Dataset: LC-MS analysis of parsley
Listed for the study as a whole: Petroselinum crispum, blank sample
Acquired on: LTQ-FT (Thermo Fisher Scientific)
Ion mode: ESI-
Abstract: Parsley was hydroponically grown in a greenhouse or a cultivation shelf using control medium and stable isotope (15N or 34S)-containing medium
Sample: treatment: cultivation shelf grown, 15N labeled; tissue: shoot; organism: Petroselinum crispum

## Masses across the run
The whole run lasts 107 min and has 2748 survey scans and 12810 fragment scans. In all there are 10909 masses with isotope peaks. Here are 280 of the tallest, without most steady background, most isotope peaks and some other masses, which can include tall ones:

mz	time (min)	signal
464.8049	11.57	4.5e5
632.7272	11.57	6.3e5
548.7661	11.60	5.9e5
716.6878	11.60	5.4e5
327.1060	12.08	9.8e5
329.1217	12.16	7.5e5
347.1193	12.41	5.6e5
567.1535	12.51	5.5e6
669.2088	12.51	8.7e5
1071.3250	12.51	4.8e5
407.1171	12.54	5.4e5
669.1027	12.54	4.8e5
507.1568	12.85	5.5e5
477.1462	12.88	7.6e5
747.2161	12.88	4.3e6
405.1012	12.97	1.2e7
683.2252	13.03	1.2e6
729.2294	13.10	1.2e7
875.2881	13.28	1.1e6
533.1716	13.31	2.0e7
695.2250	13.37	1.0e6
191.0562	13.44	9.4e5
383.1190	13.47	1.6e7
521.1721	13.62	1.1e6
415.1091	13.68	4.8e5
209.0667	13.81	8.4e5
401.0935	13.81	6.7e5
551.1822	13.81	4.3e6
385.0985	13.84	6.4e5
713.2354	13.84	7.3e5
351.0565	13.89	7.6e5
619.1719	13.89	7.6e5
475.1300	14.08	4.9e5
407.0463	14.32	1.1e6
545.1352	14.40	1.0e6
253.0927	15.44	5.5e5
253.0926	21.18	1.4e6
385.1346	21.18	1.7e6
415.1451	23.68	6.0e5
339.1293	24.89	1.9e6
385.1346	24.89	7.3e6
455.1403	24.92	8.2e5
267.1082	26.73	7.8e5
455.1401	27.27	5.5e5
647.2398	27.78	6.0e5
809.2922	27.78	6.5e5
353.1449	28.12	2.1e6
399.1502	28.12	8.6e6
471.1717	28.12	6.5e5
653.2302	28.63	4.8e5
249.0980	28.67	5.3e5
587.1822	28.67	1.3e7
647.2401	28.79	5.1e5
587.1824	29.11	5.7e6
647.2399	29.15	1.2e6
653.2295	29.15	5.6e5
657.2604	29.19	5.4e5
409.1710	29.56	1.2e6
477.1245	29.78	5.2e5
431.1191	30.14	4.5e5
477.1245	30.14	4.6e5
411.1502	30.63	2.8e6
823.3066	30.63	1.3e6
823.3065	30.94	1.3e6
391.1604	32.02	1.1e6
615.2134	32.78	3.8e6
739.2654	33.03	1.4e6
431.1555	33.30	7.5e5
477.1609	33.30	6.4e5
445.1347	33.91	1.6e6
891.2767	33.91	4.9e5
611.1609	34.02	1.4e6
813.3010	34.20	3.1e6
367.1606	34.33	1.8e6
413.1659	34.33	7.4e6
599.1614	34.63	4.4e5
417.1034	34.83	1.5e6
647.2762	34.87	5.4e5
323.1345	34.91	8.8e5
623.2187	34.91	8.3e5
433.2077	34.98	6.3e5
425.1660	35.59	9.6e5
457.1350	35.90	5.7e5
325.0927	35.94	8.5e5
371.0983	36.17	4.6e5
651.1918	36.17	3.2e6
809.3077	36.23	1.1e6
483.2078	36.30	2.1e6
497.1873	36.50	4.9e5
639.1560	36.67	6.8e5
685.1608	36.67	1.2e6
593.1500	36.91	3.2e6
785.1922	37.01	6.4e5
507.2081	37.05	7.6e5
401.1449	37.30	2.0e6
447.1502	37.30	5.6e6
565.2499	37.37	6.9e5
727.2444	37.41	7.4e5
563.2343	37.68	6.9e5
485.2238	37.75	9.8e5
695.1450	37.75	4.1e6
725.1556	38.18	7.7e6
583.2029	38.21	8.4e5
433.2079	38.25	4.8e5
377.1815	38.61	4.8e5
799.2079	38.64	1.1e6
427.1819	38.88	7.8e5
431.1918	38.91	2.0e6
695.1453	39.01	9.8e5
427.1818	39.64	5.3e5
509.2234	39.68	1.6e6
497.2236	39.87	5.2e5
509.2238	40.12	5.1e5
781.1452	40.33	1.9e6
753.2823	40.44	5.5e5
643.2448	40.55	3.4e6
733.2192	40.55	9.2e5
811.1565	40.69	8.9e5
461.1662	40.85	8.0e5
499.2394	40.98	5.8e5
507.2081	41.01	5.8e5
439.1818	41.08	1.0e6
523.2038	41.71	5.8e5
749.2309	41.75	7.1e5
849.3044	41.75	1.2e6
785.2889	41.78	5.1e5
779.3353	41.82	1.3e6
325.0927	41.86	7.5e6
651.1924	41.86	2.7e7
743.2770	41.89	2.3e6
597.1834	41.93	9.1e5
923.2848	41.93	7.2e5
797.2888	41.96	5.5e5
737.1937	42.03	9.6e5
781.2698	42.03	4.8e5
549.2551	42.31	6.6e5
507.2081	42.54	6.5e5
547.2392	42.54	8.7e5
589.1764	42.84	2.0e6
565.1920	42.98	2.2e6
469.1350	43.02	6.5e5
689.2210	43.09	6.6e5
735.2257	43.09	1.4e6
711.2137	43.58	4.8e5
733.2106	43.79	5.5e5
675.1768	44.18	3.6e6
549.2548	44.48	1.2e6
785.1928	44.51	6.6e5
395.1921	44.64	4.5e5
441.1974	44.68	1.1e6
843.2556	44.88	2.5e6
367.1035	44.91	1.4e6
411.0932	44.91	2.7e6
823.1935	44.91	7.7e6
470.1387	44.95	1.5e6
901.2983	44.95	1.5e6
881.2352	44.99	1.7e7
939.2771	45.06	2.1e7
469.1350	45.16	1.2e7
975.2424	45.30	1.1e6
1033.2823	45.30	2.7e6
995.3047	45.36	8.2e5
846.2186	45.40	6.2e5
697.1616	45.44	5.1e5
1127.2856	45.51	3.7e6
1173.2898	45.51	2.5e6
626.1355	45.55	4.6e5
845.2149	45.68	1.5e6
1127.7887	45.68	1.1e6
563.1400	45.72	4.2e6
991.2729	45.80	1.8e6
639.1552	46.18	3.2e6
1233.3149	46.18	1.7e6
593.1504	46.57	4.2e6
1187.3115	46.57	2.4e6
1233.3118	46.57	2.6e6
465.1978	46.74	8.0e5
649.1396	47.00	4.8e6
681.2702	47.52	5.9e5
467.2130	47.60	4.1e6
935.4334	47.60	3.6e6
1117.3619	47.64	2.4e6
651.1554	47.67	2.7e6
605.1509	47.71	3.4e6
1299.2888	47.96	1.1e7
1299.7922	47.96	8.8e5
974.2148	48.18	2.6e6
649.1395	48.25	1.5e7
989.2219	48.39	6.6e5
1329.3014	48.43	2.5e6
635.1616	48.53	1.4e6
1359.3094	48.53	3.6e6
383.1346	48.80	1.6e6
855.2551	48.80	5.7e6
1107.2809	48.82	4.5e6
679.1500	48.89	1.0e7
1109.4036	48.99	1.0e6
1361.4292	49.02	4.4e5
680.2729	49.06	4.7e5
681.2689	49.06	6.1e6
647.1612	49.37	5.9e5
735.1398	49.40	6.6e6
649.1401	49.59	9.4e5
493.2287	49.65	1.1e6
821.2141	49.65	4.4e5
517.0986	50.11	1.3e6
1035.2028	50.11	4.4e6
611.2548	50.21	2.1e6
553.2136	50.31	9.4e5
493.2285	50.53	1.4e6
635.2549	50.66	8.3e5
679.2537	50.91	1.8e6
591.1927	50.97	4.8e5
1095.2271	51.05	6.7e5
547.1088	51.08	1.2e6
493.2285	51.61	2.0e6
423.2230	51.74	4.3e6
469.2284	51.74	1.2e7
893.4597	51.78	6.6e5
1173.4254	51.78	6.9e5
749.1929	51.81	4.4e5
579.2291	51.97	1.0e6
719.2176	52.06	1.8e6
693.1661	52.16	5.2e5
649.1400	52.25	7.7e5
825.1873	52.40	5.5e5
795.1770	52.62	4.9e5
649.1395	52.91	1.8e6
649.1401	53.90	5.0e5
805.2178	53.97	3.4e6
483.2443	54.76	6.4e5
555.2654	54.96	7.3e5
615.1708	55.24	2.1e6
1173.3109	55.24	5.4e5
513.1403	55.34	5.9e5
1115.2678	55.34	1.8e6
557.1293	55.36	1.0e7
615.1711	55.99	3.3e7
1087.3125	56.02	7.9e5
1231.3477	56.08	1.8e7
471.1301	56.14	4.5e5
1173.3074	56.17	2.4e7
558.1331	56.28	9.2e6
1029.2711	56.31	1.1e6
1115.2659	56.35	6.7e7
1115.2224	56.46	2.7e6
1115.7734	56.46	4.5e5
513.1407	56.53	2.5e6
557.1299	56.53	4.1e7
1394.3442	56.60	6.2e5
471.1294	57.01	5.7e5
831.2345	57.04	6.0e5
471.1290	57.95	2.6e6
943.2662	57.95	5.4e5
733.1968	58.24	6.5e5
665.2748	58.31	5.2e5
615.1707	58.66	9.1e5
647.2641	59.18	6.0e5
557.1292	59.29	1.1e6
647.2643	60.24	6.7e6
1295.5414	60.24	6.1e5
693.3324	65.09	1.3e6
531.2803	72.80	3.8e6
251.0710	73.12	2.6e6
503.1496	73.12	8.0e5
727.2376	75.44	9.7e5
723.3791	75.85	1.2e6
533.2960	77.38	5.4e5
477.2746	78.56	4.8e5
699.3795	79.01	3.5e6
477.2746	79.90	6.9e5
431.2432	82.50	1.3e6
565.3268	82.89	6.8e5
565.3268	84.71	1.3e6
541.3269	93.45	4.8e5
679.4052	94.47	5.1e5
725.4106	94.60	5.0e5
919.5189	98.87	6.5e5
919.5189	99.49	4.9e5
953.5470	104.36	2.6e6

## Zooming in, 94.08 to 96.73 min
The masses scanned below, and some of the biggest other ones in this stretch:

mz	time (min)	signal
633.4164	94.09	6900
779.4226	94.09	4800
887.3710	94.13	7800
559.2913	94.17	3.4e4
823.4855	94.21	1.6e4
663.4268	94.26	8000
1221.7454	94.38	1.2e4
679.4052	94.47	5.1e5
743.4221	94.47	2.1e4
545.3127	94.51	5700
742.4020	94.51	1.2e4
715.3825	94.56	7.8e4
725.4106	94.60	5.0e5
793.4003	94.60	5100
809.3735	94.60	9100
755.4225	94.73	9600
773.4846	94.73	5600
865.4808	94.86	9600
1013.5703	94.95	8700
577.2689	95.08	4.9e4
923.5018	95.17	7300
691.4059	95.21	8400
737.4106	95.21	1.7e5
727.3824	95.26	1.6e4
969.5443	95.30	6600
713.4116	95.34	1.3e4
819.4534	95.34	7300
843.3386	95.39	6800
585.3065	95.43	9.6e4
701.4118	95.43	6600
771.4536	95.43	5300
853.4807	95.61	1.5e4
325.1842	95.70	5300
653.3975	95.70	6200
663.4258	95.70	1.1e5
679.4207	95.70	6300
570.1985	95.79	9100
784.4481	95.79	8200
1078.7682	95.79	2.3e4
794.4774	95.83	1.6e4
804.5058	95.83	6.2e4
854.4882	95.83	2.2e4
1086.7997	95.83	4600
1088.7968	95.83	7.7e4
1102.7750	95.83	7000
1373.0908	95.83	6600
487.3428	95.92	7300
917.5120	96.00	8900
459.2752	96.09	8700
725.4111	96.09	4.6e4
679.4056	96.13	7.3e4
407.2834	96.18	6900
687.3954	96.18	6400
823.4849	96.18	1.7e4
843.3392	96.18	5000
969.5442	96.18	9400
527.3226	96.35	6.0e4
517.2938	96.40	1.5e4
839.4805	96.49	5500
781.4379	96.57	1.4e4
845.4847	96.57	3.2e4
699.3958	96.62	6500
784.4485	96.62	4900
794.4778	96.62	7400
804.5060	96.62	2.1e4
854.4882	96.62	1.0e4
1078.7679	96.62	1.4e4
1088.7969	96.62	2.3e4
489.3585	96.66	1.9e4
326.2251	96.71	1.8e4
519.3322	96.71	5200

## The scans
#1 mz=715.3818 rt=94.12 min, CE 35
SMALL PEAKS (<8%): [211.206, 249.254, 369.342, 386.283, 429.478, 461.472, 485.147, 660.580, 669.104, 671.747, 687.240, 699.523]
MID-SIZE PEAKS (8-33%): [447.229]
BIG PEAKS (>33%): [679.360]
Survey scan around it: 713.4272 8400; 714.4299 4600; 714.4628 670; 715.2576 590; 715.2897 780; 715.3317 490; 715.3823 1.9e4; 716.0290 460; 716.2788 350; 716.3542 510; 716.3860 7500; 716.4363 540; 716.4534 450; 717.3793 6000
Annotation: Precursor loses 2 H2O to 679.360. Tentative formulas, best first: C38H55N2O11-, score 0.09.

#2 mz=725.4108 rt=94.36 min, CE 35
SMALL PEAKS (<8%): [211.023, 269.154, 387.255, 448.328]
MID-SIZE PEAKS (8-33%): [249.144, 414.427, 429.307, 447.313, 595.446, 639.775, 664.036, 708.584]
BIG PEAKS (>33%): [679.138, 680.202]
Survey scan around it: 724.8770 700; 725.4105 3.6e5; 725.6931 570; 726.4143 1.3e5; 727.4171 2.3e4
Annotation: Best ion formula, uncertain: C38H61O13-. Much of the strong signal is not assigned to this ion.

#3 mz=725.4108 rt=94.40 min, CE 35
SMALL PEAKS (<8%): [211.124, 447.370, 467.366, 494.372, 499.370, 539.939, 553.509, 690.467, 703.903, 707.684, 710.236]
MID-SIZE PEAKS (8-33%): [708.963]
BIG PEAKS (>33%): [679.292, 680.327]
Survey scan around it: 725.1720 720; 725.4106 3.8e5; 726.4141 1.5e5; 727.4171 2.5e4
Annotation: Best ion formula, uncertain: C38H61O13-. Much of the strong signal is not assigned to this ion.

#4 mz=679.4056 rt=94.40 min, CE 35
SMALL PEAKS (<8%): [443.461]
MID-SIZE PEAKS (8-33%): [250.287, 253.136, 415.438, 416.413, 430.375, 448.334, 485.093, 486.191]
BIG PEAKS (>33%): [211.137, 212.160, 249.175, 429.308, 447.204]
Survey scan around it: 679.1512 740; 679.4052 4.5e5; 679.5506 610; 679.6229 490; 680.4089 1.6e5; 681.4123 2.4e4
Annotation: Best ion formula, uncertain: C37H59O11-. This ion alone may not settle the call. Much of the strong signal is not assigned to this ion.

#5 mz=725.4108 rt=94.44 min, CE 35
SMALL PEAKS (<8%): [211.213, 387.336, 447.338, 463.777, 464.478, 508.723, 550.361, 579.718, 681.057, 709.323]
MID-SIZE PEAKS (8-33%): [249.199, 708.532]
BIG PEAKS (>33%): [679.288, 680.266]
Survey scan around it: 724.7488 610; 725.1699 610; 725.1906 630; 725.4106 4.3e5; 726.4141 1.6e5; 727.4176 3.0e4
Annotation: Best ion formula, uncertain: C38H61O13-. A better scan would help confirm this. Much of the strong signal is not assigned to this ion.

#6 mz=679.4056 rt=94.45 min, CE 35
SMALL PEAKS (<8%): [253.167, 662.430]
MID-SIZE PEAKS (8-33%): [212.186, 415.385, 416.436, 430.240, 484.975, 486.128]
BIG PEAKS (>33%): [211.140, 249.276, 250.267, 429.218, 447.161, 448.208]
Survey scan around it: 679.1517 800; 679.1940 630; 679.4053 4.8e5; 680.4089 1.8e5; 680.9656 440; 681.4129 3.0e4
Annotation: Best ion formula, uncertain: C37H59O11-. This ion alone may not settle the call. Much of the strong signal is not assigned to this ion.

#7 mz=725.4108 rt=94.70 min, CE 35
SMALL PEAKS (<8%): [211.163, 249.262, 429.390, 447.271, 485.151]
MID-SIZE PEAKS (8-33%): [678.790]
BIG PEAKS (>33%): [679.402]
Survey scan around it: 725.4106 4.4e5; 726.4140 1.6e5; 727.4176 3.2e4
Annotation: Best ion formula, uncertain: C38H61O13-. A better scan would help confirm this.

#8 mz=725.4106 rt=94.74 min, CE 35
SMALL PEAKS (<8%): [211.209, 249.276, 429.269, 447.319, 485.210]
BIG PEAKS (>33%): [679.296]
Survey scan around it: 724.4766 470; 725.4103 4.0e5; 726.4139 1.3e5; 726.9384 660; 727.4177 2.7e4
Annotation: Best ion formula, uncertain: C38H61O13-. A better scan would help confirm this. Much of the strong signal is not assigned to this ion.

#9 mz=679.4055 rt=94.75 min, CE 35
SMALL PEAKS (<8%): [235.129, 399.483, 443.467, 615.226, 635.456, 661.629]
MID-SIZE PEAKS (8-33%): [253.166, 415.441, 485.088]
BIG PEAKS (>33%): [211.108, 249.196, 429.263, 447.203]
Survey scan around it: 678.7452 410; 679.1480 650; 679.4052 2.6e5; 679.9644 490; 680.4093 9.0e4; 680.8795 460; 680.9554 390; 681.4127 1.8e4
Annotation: Best ion formula, uncertain: C37H59O11-. This ion alone may not settle the call. Much of the strong signal is not assigned to this ion.

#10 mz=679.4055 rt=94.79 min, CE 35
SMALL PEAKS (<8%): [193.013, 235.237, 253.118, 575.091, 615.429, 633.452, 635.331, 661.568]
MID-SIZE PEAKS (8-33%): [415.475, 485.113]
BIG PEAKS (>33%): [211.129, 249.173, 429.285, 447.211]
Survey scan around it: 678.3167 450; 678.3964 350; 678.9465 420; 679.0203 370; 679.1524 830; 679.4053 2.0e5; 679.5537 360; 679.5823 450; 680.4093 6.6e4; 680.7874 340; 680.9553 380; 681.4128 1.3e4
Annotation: Best ion formula, uncertain: C37H59O11-. This ion alone may not settle the call. Much of the strong signal is not assigned to this ion.

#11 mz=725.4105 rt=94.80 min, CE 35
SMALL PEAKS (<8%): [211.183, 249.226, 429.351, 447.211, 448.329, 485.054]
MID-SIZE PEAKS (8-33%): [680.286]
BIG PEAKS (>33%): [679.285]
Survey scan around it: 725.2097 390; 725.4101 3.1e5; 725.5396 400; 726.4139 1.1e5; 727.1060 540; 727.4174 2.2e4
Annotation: Best ion formula, uncertain: C38H61O13-. A better scan would help confirm this. Much of the strong signal is not assigned to this ion.

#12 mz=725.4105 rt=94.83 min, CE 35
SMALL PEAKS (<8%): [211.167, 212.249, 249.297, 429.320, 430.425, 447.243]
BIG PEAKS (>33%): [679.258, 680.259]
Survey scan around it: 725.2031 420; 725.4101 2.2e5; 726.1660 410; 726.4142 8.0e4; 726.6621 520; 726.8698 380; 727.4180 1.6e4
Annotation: Best ion formula, uncertain: C38H61O13-. A better scan would help confirm this. Much of the strong signal is not assigned to this ion.

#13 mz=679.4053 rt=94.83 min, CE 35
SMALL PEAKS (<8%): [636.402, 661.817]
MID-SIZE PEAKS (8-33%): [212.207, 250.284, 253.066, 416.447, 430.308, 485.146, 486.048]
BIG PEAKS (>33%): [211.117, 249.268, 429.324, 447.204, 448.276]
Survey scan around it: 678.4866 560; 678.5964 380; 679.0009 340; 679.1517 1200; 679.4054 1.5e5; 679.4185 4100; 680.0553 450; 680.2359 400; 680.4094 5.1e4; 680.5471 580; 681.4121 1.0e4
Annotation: Best ion formula, uncertain: C37H59O11-. This ion alone may not settle the call. Much of the strong signal is not assigned to this ion.

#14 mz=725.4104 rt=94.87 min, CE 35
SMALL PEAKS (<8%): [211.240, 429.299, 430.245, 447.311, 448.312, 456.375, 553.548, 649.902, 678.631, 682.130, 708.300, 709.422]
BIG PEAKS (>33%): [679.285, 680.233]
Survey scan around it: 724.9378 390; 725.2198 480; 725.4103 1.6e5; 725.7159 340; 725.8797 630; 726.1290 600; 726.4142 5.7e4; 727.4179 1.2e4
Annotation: Best ion formula, uncertain: C38H61O13-. A better scan would help confirm this. Much of the strong signal is not assigned to this ion.

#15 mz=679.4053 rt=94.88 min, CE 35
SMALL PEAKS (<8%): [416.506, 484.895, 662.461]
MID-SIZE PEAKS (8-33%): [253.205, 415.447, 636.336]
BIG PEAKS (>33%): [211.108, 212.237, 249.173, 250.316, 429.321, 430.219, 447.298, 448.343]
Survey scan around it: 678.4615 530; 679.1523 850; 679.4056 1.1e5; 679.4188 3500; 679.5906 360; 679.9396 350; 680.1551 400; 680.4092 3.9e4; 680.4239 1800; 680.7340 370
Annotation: Best ion formula, uncertain: C37H59O11-. This ion alone may not settle the call.

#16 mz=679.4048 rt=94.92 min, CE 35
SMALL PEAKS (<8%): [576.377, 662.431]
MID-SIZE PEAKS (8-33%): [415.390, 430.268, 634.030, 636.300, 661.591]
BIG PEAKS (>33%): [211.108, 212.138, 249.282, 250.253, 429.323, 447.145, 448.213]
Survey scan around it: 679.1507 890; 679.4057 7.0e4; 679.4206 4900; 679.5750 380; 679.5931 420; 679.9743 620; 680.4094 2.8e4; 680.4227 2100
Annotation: Best ion formula, uncertain: C37H59O11-. This ion alone may not settle the call. Much of the strong signal is not assigned to this ion.

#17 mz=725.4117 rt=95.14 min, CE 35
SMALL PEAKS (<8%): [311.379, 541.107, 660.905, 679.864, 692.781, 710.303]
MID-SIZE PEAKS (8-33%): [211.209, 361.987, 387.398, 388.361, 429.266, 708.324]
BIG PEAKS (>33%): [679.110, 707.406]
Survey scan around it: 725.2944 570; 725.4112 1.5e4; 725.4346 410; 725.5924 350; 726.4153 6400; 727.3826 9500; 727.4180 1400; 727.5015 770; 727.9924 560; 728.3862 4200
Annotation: Best ion formula, uncertain: C38H61O13-. A better scan would help confirm this. Much of the strong signal is not assigned to this ion.

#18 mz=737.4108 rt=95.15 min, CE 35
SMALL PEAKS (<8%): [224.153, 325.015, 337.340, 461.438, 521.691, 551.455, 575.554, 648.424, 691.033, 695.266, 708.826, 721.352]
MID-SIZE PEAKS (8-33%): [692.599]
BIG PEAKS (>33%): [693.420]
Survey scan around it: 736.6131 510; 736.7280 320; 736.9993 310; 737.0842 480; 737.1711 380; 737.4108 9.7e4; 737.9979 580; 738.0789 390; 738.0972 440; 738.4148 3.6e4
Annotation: Precursor loses CO2 to 693.420. Tentative formulas, best first: C39H61O13-, score 0.27.

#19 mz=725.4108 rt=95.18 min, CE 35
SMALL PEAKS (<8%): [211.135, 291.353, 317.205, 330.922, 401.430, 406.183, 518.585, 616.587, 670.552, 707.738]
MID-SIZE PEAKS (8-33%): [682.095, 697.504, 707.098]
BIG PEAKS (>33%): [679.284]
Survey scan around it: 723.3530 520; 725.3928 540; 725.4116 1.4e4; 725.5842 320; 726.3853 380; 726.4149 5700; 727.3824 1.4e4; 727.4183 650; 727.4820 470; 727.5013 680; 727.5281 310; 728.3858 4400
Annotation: Best ion formula, uncertain: C38H61O13-. Much of the strong signal is not assigned to this ion.

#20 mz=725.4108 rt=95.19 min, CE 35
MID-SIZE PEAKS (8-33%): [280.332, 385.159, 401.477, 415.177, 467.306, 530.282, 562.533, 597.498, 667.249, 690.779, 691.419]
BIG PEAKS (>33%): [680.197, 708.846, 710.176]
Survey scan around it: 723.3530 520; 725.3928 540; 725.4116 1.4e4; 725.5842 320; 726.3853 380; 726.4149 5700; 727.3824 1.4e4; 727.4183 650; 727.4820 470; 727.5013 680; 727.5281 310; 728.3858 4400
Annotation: Best ion formula, uncertain: C38H61O13-. Much of the strong signal is not assigned to this ion.

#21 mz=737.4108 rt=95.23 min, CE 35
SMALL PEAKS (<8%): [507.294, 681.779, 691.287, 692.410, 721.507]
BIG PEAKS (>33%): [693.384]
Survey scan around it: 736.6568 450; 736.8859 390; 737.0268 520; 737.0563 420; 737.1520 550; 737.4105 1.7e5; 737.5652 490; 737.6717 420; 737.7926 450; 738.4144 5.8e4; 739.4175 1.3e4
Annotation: Tentative formulas, best first: C32H66O16P-, score 0.36.

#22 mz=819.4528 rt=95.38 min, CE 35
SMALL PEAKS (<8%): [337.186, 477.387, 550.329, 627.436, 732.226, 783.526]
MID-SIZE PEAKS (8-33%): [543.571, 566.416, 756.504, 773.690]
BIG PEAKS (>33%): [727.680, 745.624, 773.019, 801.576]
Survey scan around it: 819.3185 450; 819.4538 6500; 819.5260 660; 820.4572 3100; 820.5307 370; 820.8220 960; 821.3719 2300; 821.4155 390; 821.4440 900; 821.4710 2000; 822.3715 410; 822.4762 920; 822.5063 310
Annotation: Best ion formula, uncertain: C44H67O14-. Much of the strong signal is not assigned to this ion.

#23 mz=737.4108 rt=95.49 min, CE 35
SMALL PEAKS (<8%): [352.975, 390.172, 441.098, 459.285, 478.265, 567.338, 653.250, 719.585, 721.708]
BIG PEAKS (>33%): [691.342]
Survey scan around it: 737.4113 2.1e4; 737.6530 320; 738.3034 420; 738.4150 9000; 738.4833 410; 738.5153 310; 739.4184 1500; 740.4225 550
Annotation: Best ion formula, uncertain: C39H61O13-. This ion alone may not settle the call. Much of the strong signal is not assigned to this ion.

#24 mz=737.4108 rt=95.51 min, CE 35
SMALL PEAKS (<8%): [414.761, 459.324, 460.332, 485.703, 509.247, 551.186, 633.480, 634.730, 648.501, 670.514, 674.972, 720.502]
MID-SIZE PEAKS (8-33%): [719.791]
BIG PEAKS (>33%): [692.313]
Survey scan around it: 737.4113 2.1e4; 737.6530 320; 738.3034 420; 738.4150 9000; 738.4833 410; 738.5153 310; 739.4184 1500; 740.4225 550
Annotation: Best ion formula, uncertain: C39H61O13-. This ion alone may not settle the call. Much of the strong signal is not assigned to this ion.

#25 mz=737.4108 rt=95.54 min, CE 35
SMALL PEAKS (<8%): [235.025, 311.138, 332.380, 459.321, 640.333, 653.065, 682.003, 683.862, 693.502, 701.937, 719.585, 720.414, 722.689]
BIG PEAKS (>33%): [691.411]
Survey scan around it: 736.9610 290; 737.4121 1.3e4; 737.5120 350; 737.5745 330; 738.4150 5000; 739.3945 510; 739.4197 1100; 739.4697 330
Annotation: Best ion formula, uncertain: C39H61O13-. This ion alone may not settle the call.

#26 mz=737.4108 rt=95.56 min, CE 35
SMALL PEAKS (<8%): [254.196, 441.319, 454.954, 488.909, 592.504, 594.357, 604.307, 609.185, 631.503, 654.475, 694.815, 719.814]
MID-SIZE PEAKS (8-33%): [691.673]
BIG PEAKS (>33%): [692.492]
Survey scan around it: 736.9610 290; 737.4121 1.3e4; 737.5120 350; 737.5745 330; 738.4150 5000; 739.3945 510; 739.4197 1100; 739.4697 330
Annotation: Best ion formula, uncertain: C39H61O13-. This ion alone may not settle the call. Much of the strong signal is not assigned to this ion.

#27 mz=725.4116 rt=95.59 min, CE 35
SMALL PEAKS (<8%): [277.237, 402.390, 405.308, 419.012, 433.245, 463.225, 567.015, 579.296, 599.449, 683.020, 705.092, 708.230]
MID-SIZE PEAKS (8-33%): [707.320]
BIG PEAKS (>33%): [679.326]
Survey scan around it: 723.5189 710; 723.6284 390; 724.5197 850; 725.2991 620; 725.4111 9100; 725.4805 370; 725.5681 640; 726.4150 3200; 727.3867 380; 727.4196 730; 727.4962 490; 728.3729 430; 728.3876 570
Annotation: Best ion formula, uncertain: C38H61O13-. A better scan would help confirm this. Much of the strong signal is not assigned to this ion.

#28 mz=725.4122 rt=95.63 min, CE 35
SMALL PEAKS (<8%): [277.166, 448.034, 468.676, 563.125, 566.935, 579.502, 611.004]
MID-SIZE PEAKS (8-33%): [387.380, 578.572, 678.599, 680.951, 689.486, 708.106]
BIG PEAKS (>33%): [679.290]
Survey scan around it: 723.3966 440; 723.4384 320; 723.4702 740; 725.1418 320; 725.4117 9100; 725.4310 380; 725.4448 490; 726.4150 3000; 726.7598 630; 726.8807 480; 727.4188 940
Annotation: Best ion formula, uncertain: C38H61O13-. A better scan would help confirm this. Much of the strong signal is not assigned to this ion.

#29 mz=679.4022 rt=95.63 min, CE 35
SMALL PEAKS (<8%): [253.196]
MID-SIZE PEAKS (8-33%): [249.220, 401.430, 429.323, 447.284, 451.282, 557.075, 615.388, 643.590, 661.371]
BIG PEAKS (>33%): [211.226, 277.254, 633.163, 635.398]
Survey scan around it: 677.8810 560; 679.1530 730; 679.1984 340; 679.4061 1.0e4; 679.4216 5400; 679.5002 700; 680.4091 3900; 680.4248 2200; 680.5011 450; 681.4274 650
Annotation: Best ion formula, uncertain: C37H59O11-. A better scan would help confirm this. Much of the strong signal is not assigned to this ion.

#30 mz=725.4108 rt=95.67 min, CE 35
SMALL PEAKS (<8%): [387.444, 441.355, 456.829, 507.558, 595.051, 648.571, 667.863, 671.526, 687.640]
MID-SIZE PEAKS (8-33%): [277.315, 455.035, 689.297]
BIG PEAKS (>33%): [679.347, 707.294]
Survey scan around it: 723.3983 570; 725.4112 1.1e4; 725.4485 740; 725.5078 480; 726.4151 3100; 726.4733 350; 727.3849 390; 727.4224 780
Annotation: Best ion formula, uncertain: C38H61O13-. A better scan would help confirm this. Much of the strong signal is not assigned to this ion.

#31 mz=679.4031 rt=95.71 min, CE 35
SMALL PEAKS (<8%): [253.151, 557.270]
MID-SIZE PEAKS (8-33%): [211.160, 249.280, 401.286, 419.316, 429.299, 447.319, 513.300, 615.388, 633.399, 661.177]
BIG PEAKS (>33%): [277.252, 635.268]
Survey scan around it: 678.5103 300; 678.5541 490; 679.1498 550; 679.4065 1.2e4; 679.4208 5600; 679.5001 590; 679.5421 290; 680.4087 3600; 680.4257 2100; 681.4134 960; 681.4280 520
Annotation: Precursor loses CH2O2 to 633.399, CH2O2 + H2O to 615.388.

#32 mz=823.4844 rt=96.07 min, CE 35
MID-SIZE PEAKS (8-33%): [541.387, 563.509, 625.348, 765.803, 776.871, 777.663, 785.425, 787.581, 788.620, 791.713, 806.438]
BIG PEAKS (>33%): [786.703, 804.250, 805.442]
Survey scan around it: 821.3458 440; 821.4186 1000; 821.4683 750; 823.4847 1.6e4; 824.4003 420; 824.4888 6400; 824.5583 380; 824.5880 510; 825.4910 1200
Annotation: Best ion formula, uncertain: C44H71O14-. Much of the strong signal is not assigned to this ion.

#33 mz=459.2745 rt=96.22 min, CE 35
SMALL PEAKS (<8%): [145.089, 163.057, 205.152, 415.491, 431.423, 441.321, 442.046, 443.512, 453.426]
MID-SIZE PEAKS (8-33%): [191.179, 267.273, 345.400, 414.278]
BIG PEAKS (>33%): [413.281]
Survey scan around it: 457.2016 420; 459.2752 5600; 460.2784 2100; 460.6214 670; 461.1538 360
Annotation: Best ion formula, uncertain: C27H39O6-. Possibly formed in the source. Much of the strong signal is not assigned to this ion.

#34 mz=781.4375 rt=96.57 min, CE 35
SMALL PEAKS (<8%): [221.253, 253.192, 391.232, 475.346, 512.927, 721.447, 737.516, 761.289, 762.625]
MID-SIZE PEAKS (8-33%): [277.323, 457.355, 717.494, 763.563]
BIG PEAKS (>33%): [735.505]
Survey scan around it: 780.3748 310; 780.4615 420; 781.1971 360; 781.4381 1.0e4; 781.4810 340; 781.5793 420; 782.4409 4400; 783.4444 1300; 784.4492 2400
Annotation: Best ion formula, uncertain: C41H65O14-. Much of the strong signal is not assigned to this ion.

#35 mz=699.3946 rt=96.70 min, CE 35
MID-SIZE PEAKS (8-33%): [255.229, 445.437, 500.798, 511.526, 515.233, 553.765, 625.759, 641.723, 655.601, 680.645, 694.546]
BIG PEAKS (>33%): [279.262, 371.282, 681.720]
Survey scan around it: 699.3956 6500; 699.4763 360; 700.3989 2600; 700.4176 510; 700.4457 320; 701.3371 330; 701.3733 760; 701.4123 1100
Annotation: Best ion formula, uncertain: C36H59O13-. Much of the strong signal is not assigned to this ion.

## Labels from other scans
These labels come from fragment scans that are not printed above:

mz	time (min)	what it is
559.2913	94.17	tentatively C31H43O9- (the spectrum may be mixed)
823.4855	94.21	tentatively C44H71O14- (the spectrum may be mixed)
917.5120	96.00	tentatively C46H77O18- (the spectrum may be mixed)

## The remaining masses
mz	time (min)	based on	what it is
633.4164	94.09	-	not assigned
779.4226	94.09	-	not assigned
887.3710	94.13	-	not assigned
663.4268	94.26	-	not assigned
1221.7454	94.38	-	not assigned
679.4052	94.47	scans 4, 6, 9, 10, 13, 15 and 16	tentatively C37H59O11- (the spectrum may be mixed), which with 715.3825 and 742.4020 fits [M-H]- of C37H60O11
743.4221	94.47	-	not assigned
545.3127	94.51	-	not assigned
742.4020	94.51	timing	probably [M+NO3]- of the molecule that gives 679.4052 (tentatively C37H60O11)
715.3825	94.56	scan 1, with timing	probably [M+Cl]- of the molecule that gives 679.4052 (tentatively C37H60O11)
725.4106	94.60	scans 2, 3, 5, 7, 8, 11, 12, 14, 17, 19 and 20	tentatively C38H61O13- (the spectrum may be mixed), which with 793.4003 fits [M+HCOO]- of C37H60O11
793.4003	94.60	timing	probably [M+HCOO+HCOONa]- of the molecule that gives 725.4106 (tentatively C37H60O11)
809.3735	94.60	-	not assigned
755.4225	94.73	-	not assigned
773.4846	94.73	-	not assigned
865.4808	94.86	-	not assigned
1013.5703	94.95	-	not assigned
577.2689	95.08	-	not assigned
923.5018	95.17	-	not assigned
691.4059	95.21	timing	probably [M-H]- of the molecule that gives 737.4106 (tentatively C38H60O11)
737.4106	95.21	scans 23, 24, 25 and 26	tentatively C39H61O13- (the spectrum may be mixed), which with 691.4059 and 727.3824 fits [M+HCOO]- of C38H60O11
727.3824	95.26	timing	probably [M+Cl]- of the molecule that gives 737.4106 (tentatively C38H60O11)
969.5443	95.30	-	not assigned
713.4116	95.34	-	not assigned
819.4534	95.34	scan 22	tentatively C44H67O14- (the spectrum may be mixed)
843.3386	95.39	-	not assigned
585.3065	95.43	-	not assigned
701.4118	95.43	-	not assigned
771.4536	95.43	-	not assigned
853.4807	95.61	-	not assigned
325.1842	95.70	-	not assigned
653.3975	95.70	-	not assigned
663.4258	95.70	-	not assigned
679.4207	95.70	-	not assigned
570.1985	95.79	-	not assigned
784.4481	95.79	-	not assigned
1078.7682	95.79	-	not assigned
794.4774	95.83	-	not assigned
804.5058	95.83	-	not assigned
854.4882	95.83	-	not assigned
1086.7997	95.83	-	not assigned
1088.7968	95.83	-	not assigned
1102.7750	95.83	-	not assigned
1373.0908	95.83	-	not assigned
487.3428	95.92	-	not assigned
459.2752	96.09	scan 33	tentatively C27H39O6- (the spectrum may be mixed)
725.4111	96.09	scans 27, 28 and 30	tentatively C38H61O13- (the spectrum may be mixed)
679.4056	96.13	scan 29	tentatively C37H59O11- (the spectrum may be mixed)
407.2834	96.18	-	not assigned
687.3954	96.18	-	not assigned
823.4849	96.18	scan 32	tentatively C44H71O14- (the spectrum may be mixed)
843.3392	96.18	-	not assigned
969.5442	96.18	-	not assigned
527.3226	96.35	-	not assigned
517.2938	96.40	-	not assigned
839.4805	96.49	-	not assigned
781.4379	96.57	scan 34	tentatively C41H65O14- (the spectrum may be mixed)
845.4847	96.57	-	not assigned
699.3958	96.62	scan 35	tentatively C36H59O13- (the spectrum may be mixed)
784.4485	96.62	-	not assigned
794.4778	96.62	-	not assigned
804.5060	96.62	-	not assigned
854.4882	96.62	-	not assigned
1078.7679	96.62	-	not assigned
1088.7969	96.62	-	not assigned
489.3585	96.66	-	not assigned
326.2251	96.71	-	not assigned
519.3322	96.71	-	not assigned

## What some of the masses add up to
- At 94.47 min, 3 masses probably come from one molecule, C37H60O11: 679.4052 [M-H]-, 715.3825 [M+Cl]- and 742.4020 [M+NO3]-.
- At 94.60 min, 2 masses probably come from one molecule, C37H60O11: 725.4106 [M+HCOO]- and 793.4003 [M+HCOO+HCOONa]-.
- At 95.21 min, 3 masses probably come from one molecule, C38H60O11: 737.4106 [M+HCOO]-, 691.4059 [M-H]- and 727.3824 [M+Cl]-.